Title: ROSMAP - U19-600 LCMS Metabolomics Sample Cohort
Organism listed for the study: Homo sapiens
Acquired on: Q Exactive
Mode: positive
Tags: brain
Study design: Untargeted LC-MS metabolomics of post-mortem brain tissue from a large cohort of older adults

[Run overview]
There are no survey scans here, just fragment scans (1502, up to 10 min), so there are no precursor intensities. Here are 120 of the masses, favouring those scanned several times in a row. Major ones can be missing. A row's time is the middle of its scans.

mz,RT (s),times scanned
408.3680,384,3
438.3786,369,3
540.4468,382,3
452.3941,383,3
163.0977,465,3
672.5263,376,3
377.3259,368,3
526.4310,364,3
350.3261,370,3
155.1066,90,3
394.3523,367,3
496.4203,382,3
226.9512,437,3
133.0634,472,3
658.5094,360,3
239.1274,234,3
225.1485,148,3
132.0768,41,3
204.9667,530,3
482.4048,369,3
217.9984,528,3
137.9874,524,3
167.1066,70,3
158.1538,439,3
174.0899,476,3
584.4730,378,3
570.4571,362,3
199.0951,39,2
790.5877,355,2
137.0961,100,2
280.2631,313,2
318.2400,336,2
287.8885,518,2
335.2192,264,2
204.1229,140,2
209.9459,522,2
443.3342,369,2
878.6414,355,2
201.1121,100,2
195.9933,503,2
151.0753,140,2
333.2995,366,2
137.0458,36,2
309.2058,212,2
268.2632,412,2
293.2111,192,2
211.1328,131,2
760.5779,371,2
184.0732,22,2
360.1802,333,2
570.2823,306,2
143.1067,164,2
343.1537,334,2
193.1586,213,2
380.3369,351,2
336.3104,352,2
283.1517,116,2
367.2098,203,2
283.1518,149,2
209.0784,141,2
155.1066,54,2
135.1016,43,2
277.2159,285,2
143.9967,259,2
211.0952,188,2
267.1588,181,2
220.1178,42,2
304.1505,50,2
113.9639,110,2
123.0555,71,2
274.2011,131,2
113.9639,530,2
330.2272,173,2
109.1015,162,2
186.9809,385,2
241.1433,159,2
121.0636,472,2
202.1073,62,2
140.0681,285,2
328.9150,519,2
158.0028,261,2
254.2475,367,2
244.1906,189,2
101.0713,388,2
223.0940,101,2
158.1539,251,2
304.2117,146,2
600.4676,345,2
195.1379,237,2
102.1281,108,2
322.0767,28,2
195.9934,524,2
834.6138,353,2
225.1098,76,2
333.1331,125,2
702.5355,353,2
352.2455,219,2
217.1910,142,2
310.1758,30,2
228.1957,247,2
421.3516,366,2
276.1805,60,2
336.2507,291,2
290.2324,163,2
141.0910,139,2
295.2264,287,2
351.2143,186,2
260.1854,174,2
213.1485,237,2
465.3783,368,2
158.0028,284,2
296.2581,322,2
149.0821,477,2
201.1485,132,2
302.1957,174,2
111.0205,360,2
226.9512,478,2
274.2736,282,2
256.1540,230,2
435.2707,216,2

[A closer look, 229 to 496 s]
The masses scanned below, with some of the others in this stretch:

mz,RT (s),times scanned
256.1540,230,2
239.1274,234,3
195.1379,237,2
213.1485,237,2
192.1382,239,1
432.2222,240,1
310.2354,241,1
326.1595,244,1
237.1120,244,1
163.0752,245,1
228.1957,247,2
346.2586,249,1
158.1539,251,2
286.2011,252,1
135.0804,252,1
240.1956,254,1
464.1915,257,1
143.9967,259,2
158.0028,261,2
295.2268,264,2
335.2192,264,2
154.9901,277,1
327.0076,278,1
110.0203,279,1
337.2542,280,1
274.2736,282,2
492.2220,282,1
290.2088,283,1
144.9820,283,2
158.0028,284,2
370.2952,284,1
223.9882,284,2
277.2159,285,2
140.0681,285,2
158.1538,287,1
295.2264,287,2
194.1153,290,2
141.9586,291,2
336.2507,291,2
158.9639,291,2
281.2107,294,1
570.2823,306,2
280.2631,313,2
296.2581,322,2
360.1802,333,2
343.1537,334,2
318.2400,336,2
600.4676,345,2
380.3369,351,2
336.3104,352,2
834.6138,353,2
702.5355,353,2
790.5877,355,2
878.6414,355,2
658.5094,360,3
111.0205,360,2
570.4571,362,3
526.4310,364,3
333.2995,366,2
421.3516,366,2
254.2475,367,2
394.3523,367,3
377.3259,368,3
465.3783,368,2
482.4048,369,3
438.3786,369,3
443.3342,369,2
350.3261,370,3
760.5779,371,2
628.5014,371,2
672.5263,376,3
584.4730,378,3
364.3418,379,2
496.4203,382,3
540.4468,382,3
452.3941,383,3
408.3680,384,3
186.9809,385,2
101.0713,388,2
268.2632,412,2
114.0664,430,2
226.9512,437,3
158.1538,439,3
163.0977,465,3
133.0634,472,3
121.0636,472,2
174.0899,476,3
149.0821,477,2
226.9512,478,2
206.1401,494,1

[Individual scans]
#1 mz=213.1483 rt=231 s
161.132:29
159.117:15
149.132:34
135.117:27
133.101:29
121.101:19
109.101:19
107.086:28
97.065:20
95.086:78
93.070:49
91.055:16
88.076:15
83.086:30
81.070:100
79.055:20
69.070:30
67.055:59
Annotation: The ion is C12H21O3+. Confidence 1.00.
Chance of each structure for C12H22O4 [M+H-H2O]+: Dodecanedioic acid, O=C(O)CCCCCCCCCCC(=O)O (0.13) | none of these (0.87)
Peak assignments: m/z 67.055 C5H7+ | m/z 69.070 C5H9+ | m/z 79.055 C6H7+ | m/z 81.070 C6H9+ | m/z 83.086 C6H11+ | m/z 91.055 C7H7+ | m/z 93.070 C7H9+ | m/z 95.086 C7H11+ | m/z 97.065 C6H9O+ | m/z 107.086 C8H11+ | m/z 109.101 C8H13+ | m/z 121.101 C9H13+ loss of C3H8O3 | m/z 133.101 C10H13+ | m/z 135.117 C10H15+ loss of C2H6O3 | m/z 149.132 C11H17+ loss of CH2O2 + H2O | m/z 159.117 C12H15+ loss of 3 H2O

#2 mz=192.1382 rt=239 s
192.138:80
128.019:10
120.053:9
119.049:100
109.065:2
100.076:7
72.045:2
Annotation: The ion is C12H18NO+. Confidence 1.00. Likely class: Benzene and substituted derivatives.
Peak assignments: m/z 100.076 C5H10NO+ loss of C7H8 | m/z 119.049 C8H7O+ loss of C4H11N | m/z 192.138 C12H18NO+ precursor

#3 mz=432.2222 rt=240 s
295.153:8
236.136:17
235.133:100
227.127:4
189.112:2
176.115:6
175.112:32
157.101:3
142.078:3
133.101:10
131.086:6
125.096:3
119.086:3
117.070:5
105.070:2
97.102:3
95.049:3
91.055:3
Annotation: C20H34NO9+; most likely C20H30O9 as [M+NH4]+. No structure assigned. Confidence 0.98. Likely class: Carboxylic acids and derivatives.
Peak assignments: m/z 117.070 C9H9+ | m/z 131.086 C10H11+ | m/z 133.101 C10H13+ | m/z 175.112 C12H15O+ | m/z 227.127 C12H19O4+ | m/z 235.133 C14H19O3+

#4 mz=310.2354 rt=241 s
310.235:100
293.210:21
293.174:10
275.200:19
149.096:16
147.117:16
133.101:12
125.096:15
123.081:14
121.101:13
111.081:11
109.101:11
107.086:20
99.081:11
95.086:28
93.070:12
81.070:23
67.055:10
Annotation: The ion is C16H33NNaO3+. This ion alone may not settle the call. Confidence 0.94.
Peak assignments: m/z 67.055 C5H7+ | m/z 81.070 C6H9+ | m/z 93.070 C7H9+ | m/z 95.086 C7H11+ | m/z 99.081 C6H11O+ | m/z 107.086 C8H11+ | m/z 109.101 C8H13+ | m/z 111.081 C7H11O+ | m/z 121.101 C9H13+ | m/z 123.081 C8H11O+ | m/z 125.096 C8H13O+ | m/z 133.101 C10H13+ | m/z 147.117 C11H15+ | m/z 149.096 C10H13O+ | m/z 310.235 C16H33NNaO3+ precursor

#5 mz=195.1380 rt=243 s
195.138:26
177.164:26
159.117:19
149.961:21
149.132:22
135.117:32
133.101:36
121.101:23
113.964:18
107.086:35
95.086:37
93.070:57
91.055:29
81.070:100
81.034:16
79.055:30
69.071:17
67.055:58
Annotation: The ion is C12H19O2+. Confidence 1.00.
Peak assignments: m/z 67.055 C5H7+ | m/z 69.071 C5H9+ | m/z 79.055 C6H7+ | m/z 81.034 C5H5O+ | m/z 81.070 C6H9+ | m/z 91.055 C7H7+ | m/z 93.070 C7H9+ | m/z 95.086 C7H11+ | m/z 107.086 C8H11+ loss of C4H8O2 | m/z 121.101 C9H13+ loss of C3H6O2 | m/z 133.101 C10H13+ loss of C2H6O2 | m/z 135.117 C10H15+ loss of C2H4O2 | m/z 149.132 C11H17+ loss of CH2O2 | m/z 159.117 C12H15+ loss of 2 H2O | m/z 195.138 C12H19O2+ precursor

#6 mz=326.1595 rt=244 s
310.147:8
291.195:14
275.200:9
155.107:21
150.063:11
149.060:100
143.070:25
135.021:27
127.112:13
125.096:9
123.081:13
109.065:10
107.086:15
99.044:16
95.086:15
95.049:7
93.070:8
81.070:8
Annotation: C16H24NO6+; most likely C16H20O6 as [M+NH4]+. No structure assigned. Confidence 0.94. Likely class: Benzene and substituted derivatives.
Chance of each structure for C16H20O6 [M+NH4]+: CC(=O)CCC(=O)OCCOCCOC(=O)c1ccccc1 (in silico) (0.14) | none of these (0.86)
Peak assignments: m/z 81.070 C6H9+ | m/z 93.070 C7H9+ | m/z 95.049 C6H7O+ | m/z 95.086 C7H11+ | m/z 99.044 C5H7O2+ | m/z 107.086 C8H11+ | m/z 109.065 C7H9O+ | m/z 123.081 C8H11O+ | m/z 125.096 C8H13O+ | m/z 127.112 C8H15O+ | m/z 143.070 C7H11O3+ | m/z 149.060 C9H9O2+ | m/z 155.107 C9H15O2+

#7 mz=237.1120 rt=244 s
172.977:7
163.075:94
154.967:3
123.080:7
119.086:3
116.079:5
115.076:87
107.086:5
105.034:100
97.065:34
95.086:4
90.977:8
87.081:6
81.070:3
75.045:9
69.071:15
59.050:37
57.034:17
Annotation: C13H17O4+; most likely C13H16O4 as [M+H]+. No structure assigned. Confidence 0.97. Likely class: Benzene and substituted derivatives.
Peak assignments: m/z 57.034 C3H5O+ | m/z 59.050 C3H7O+ | m/z 69.071 C5H9+ | m/z 75.045 C3H7O2+ | m/z 87.081 C5H11O+ | m/z 97.065 C6H9O+ | m/z 105.034 C7H5O+ | m/z 107.086 C8H11+ | m/z 115.076 C6H11O2+ | m/z 123.080 C8H11O+ | m/z 163.075 C10H11O2+ loss of C3H6O2

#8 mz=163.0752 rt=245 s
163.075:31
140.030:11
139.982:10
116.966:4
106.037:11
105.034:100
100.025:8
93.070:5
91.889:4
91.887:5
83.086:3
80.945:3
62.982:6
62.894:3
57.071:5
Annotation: The ion is C10H11O2+. Confidence 0.94.
Peak assignments: m/z 93.070 C7H9+ loss of C3H2O2 | m/z 105.034 C7H5O+ loss of C3H6O | m/z 163.075 C10H11O2+ precursor

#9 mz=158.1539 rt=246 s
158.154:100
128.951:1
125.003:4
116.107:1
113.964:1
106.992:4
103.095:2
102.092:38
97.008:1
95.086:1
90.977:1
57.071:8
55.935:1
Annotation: The ion is C9H20NO+. Confidence 1.00.
Peak assignments: m/z 57.071 C4H9+ | m/z 102.092 C5H12NO+ loss of C4H8 | m/z 158.154 C9H20NO+ precursor

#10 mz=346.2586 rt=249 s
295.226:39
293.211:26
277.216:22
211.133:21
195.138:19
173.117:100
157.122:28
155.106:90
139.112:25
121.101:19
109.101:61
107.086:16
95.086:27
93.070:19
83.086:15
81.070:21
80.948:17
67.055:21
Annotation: C18H36NO5+; most likely C18H32O5 as [M+NH4]+. No structure assigned. Confidence 0.97.
Peak assignments: m/z 67.055 C5H7+ | m/z 81.070 C6H9+ | m/z 83.086 C6H11+ | m/z 93.070 C7H9+ | m/z 95.086 C7H11+ | m/z 107.086 C8H11+ | m/z 109.101 C8H13+ | m/z 121.101 C9H13+ | m/z 139.112 C9H15O+ | m/z 155.106 C9H15O2+ | m/z 157.122 C9H17O2+ | m/z 173.117 C9H17O3+ | m/z 293.211 C18H29O3+ loss of 2 H2O + NH3

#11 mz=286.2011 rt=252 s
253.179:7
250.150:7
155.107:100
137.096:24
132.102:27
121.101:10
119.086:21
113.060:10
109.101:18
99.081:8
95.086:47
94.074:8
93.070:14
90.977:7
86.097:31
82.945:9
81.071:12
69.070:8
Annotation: The ion is C15H28NO4+. Confidence 1.00. Likely class: Carboxylic acids and derivatives.
Peak assignments: m/z 69.070 C5H9+ | m/z 81.071 C6H9+ | m/z 86.097 C5H12N+ | m/z 93.070 C7H9+ | m/z 95.086 C7H11+ | m/z 99.081 C6H11O+ | m/z 109.101 C8H13+ | m/z 113.060 C6H9O2+ | m/z 119.086 C9H11+ | m/z 121.101 C9H13+ | m/z 132.102 C6H14NO2+ | m/z 137.096 C9H13O+ | m/z 155.107 C9H15O2+

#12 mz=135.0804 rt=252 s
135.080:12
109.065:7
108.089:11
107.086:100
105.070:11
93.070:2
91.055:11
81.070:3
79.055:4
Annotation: The ion is C9H11O+. Confidence 1.00. Likely class: Benzene and substituted derivatives.
Peak assignments: m/z 91.055 C7H7+ loss of C2H4O | m/z 105.070 C8H9+ loss of CH2O | m/z 107.086 C8H11+ loss of CO | m/z 109.065 C7H9O+ loss of C2H2 | m/z 135.080 C9H11O+ precursor

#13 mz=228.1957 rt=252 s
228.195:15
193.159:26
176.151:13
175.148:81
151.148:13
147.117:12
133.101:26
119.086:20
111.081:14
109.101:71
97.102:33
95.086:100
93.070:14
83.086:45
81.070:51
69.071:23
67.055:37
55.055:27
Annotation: The ion is C13H26NO2+. Confidence 1.00. Likely class: Fatty Acyls.
Peak assignments: m/z 55.055 C4H7+ | m/z 67.055 C5H7+ | m/z 69.071 C5H9+ | m/z 81.070 C6H9+ | m/z 83.086 C6H11+ | m/z 93.070 C7H9+ | m/z 95.086 C7H11+ | m/z 97.102 C7H13+ | m/z 109.101 C8H13+ | m/z 111.081 C7H11O+ | m/z 119.086 C9H11+ | m/z 133.101 C10H13+ | m/z 147.117 C11H15+ | m/z 151.148 C11H19+ loss of C2H7NO2 | m/z 175.148 C13H19+ loss of 2 H2O + NH3 | m/z 193.159 C13H21O+ loss of H2O + NH3 | m/z 228.195 C13H26NO2+ precursor

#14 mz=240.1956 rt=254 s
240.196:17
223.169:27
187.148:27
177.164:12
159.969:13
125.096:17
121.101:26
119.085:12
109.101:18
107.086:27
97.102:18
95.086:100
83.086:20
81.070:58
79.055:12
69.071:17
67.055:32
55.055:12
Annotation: The ion is C14H26NO2+. Confidence 0.99.
Peak assignments: m/z 55.055 C4H7+ | m/z 67.055 C5H7+ | m/z 69.071 C5H9+ | m/z 79.055 C6H7+ | m/z 81.070 C6H9+ | m/z 83.086 C6H11+ | m/z 95.086 C7H11+ | m/z 97.102 C7H13+ | m/z 107.086 C8H11+ | m/z 109.101 C8H13+ | m/z 119.085 C9H11+ | m/z 121.101 C9H13+ | m/z 125.096 C8H13O+ | m/z 177.164 C13H21+ loss of CH5NO2 | m/z 187.148 C14H19+ loss of 2 H2O + NH3 | m/z 223.169 C14H23O2+ loss of NH3 | m/z 240.196 C14H26NO2+ precursor

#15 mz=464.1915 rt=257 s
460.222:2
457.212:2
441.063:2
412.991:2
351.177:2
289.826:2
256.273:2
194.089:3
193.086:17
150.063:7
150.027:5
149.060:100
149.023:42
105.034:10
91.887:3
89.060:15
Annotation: C23H30NO9+; most likely C23H26O9 as [M+NH4]+. No structure assigned. Confidence 0.99. Likely class: Benzene and substituted derivatives.
Chance of each structure for C23H26O9 [M+NH4]+: O=C(OCCOCCOC(=O)c1ccccc1C(=O)OCCOCCO)c1ccccc1 (in silico) (0.23) | none of these (0.77)
Peak assignments: m/z 89.060 C4H9O2+ | m/z 105.034 C7H5O+ | m/z 149.023 C8H5O3+ | m/z 149.060 C9H9O2+ | m/z 193.086 C11H13O3+

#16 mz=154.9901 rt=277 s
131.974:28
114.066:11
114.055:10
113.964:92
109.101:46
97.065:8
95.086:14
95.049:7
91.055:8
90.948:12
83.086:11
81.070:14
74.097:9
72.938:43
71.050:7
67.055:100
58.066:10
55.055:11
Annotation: Likely iron adduct ion: FeC4H7N2O+. Confidence 0.94.

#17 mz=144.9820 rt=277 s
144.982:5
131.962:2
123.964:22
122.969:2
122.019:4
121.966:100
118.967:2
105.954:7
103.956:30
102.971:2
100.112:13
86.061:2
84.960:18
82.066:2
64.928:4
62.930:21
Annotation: Likely inorganic or metal-containing ion. Confidence 0.80.

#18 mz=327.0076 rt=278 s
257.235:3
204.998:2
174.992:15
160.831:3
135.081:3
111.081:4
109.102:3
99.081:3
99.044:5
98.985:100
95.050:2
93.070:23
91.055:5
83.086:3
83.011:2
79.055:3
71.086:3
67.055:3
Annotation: Ion formula probably C9H19Cl3O4P+.

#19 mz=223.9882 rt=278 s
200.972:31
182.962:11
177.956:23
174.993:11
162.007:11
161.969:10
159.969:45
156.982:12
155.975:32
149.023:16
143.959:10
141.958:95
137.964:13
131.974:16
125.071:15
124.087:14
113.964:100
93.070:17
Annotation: Likely inorganic or metal-containing ion. Confidence 0.80.

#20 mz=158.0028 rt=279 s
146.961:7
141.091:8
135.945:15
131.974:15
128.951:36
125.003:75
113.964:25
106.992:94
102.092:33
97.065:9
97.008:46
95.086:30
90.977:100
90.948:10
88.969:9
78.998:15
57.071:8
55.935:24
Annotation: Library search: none. Formula: undetermined.

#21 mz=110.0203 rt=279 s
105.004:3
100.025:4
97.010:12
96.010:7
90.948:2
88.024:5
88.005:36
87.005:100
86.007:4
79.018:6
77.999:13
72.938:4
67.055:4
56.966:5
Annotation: Likely inorganic or metal-containing ion. Confidence 0.91.

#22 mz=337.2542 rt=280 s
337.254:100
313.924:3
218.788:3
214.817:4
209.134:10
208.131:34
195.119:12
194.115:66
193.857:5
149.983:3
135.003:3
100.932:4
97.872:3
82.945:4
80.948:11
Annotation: The ion is C18H35NNaO3+. What was isolated is the M+1 isotope of that ion. Confidence 0.92.

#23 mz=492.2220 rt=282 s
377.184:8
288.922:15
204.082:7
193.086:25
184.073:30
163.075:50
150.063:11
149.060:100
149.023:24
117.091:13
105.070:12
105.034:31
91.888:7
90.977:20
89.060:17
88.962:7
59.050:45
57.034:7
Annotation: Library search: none. Formula: undetermined. Low-mass fragments fit 149.023 C8H5O3+, 117.091 C6H13O2+, 105.070 C8H9+, 89.060 C4H9O2+.

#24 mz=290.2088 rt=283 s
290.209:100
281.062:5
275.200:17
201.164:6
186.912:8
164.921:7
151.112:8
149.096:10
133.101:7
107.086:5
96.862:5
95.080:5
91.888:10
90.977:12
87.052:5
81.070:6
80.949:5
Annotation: Ion formula probably C16H29NNaO2+. This scan alone may not settle the call.

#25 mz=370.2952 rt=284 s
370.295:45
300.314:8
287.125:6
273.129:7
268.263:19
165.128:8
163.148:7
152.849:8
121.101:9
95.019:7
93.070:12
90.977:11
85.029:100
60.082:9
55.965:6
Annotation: C21H40NO4+; most likely C21H40NO4 as [M]+. No structure assigned. Confidence 0.76. Likely class: Fatty Acyls.
Peak assignments: m/z 60.082 C3H10N+ | m/z 85.029 C4H5O2+ | m/z 93.070 C7H9+ | m/z 121.101 C9H13+ | m/z 163.148 C12H19+ | m/z 165.128 C11H17O+ | m/z 268.263 C17H34NO+ | m/z 370.295 C21H40NO4+ precursor

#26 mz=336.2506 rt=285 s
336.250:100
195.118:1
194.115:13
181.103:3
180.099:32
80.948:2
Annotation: Ion formula probably C18H35NNaO3+. This scan alone may not settle the call. Confidence 0.73.
Chance of each structure for C18H35NO3 [M+Na]+: N-palmitoylglycine, CCCCCCCCCCCCCCCC(=O)NCC(=O)O (0.33) | 9-(nonanoylamino)nonanoic Acid, CCCCCCCCC(=O)NCCCCCCCCC(=O)O (0.04) | none of these (0.63)
Peak assignments: m/z 180.099 C8H15NNaO2+ | m/z 194.115 C9H17NNaO2+ | m/z 336.250 C18H35NNaO3+ precursor

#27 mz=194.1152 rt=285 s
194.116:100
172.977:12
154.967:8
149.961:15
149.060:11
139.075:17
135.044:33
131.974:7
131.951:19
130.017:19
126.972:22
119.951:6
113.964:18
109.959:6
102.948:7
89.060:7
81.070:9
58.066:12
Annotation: Likely inorganic or metal-containing ion. This scan alone may not settle the call. Confidence 0.78.

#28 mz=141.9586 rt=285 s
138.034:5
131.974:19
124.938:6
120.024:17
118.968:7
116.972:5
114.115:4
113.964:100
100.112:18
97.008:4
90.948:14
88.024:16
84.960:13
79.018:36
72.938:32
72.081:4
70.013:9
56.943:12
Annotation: Likely iron adduct ion: FeC3H4NO2+. Confidence 0.97.

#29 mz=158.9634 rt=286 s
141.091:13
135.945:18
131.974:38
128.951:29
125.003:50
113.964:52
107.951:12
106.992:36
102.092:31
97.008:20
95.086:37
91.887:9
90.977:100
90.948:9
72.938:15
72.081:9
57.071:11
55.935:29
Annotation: Likely salt cluster ion. This scan alone may not settle the call. Confidence 0.66.

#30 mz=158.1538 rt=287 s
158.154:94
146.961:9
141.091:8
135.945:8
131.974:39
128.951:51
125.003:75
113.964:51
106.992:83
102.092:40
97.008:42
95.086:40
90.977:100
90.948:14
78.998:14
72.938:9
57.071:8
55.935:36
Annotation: Ion formula probably C9H20NO+. Much of the strong signal is not assigned to this ion.

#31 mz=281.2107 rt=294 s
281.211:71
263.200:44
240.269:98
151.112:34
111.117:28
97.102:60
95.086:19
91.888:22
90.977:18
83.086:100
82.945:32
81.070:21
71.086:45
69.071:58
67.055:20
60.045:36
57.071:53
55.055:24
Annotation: The ion is C17H29O3+. Confidence 1.00.
Peak assignments: m/z 55.055 C4H7+ | m/z 57.071 C4H9+ | m/z 67.055 C5H7+ | m/z 69.071 C5H9+ | m/z 71.086 C5H11+ | m/z 81.070 C6H9+ | m/z 83.086 C6H11+ | m/z 95.086 C7H11+ | m/z 97.102 C7H13+ | m/z 111.117 C8H15+ | m/z 151.112 C10H15O+ | m/z 263.200 C17H27O2+ loss of H2O | m/z 281.211 C17H29O3+ precursor

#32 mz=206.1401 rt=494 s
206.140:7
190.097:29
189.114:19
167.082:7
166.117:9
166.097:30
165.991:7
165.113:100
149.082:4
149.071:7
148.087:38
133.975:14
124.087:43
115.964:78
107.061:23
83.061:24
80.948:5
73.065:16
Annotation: The ion is C10H16N5+. Confidence 0.93.
Peak assignments: m/z 83.061 C4H7N2+ | m/z 107.061 C6H7N2+ loss of C4H9N3 | m/z 124.087 C6H10N3+ loss of C4H6N2 | m/z 148.087 C8H10N3+ loss of C2H6N2 | m/z 149.082 C7H9N4+ loss of C3H7N | m/z 165.113 C8H13N4+ loss of C2H3N | m/z 189.114 C10H13N4+ loss of NH3 | m/z 206.140 C10H16N5+ precursor

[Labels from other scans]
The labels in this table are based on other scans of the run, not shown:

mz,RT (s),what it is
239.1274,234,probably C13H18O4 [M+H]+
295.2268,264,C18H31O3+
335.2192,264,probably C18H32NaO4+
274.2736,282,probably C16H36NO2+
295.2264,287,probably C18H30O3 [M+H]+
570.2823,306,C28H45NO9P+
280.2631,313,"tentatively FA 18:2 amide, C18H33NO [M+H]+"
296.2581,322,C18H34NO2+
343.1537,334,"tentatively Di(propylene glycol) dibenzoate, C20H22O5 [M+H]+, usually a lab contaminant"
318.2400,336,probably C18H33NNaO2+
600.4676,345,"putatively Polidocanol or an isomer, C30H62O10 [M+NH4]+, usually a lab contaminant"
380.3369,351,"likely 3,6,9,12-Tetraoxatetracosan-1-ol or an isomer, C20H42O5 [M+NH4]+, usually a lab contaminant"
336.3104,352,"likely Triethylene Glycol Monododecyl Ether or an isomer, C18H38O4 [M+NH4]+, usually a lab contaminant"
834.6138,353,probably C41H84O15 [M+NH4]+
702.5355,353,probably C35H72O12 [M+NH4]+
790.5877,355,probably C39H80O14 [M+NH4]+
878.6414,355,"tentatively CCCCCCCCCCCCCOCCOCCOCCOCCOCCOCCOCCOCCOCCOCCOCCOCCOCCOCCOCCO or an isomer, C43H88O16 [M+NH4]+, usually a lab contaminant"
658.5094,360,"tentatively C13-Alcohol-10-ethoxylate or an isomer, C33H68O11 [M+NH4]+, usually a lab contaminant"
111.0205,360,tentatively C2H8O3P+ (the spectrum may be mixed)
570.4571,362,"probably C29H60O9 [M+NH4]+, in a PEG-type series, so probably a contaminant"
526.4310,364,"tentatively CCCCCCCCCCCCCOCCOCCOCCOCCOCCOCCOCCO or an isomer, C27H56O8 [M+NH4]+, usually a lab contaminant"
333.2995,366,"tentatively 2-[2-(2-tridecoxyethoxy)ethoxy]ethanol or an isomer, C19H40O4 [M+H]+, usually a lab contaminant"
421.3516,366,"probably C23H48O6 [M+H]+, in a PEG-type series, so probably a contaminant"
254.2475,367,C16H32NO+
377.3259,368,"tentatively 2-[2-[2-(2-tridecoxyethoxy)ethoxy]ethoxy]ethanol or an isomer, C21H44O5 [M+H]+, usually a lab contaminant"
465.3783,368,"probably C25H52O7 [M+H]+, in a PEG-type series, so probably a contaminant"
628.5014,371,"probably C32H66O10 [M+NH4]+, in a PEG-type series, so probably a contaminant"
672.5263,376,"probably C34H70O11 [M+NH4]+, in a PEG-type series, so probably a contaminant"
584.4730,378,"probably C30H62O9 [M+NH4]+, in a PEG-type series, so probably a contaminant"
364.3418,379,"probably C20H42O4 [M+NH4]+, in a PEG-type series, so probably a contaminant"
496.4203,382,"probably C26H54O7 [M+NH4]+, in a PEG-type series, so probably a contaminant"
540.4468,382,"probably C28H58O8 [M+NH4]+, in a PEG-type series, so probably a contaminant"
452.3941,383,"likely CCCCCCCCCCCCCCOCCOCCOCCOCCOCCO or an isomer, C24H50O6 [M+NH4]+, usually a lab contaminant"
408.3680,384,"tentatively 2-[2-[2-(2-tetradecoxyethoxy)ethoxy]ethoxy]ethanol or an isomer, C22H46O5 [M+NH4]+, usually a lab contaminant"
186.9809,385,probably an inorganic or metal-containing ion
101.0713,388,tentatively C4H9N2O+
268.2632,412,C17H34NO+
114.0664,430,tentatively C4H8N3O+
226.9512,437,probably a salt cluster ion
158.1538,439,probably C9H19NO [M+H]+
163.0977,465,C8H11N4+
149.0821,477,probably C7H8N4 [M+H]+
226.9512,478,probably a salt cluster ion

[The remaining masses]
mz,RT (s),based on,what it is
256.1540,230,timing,probably [M+NH4]+ of the molecule that gives 239.1274 (C13H18O4)
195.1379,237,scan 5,C12H19O2+
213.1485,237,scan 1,C12H21O3+
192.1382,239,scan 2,C12H18NO+
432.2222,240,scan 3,probably C20H30O9 [M+NH4]+
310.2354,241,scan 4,probably C16H33NNaO3+
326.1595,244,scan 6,probably C16H20O6 [M+NH4]+
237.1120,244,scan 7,probably C13H16O4 [M+H]+
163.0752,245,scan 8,C10H11O2+
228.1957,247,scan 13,C13H26NO2+
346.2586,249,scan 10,probably C18H32O5 [M+NH4]+
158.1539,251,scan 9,C9H20NO+
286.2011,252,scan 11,C15H28NO4+
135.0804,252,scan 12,C9H11O+
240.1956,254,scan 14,C14H26NO2+
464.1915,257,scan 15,probably C23H26O9 [M+NH4]+
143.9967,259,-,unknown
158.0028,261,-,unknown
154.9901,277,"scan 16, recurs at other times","probably an iron adduct ion (perhaps background, or a peak's tail)"
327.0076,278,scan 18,tentatively C9H19Cl3O4P+
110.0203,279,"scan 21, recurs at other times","probably an inorganic or metal-containing ion (perhaps background, or a peak's tail)"
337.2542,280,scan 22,perhaps an isotope peak of C18H35NNaO3+
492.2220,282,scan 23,unknown
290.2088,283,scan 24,tentatively C16H29NNaO2+
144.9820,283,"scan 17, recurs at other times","probably an inorganic or metal-containing ion (perhaps background, or a peak's tail)"
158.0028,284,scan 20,unknown
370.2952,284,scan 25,probably C21H40NO4 [M]+
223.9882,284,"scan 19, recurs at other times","probably an inorganic or metal-containing ion (perhaps background, or a peak's tail)"
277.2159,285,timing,probably [M+H-H2O]+ of the molecule that gives 295.2264 (C18H30O3)
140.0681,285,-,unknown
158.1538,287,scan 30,tentatively C9H20NO+ (the spectrum may be mixed)
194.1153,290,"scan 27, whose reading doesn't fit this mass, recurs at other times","unknown (perhaps background, or a peak's tail)"
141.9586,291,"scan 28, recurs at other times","probably an iron adduct ion (perhaps background, or a peak's tail)"
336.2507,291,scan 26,tentatively C18H35NNaO3+
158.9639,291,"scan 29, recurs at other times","probably a salt cluster ion (perhaps background, or a peak's tail)"
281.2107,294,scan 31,C17H29O3+
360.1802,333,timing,"probably [M+NH4]+ of the molecule that gives 343.1537 (tentatively Di(propylene glycol) dibenzoate), usually a lab contaminant"
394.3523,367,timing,"probably [M+NH4]+ of the molecule that gives 377.3259 (C21H44O5), usually a lab contaminant"
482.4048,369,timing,"probably [M+NH4]+ of the molecule that gives 465.3783 (C25H52O7), in a PEG-type series, so probably a contaminant"
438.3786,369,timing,"probably [M+NH4]+ of the molecule that gives 421.3516 (C23H48O6), in a PEG-type series, so probably a contaminant"
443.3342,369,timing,"probably [M+Na]+ of the molecule that gives 421.3516 (C23H48O6), in a PEG-type series, so probably a contaminant"
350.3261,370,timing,"probably [M+NH4]+ of the molecule that gives 333.2995 (tentatively 2-[2-(2-tridecoxyethoxy)ethoxy]ethanol or an isomer), usually a lab contaminant"
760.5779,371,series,"likely a PEG-type polymer or detergent, one of a series 44.026 Da apart in neutral mass"
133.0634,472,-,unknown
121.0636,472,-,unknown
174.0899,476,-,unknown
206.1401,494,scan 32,C10H16N5+

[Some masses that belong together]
- At 234 s, 2 masses probably come from one molecule, C13H18O4: 239.1274 [M+H]+ and 256.1540 [M+NH4]+.
- At 287 s, 2 masses probably come from one molecule, C18H30O3: 295.2264 [M+H]+ and 277.2159 [M+H-H2O]+.
- At 334 s, 2 masses probably come from one molecule, tentatively Di(propylene glycol) dibenzoate (C20H22O5), usually a lab contaminant: 343.1537 [M+H]+ and 360.1802 [M+NH4]+.
- At 366 s, 2 masses probably come from one molecule, tentatively 2-[2-(2-tridecoxyethoxy)ethoxy]ethanol or an isomer (C19H40O4), usually a lab contaminant: 333.2995 [M+H]+ and 350.3261 [M+NH4]+.
- At 366 s, 3 masses probably come from one molecule, C23H48O6, in a PEG-type series, so probably a contaminant: 421.3516 [M+H]+, 443.3342 [M+Na]+ and 438.3786 [M+NH4]+.
- At 368 s, 2 masses probably come from one molecule, tentatively 2-[2-[2-(2-tridecoxyethoxy)ethoxy]ethoxy]ethanol or an isomer (C21H44O5), usually a lab contaminant: 377.3259 [M+H]+ and 394.3523 [M+NH4]+.
- At 368 s, 2 masses probably come from one molecule, C25H52O7, in a PEG-type series, so probably a contaminant: 465.3783 [M+H]+ and 482.4048 [M+NH4]+.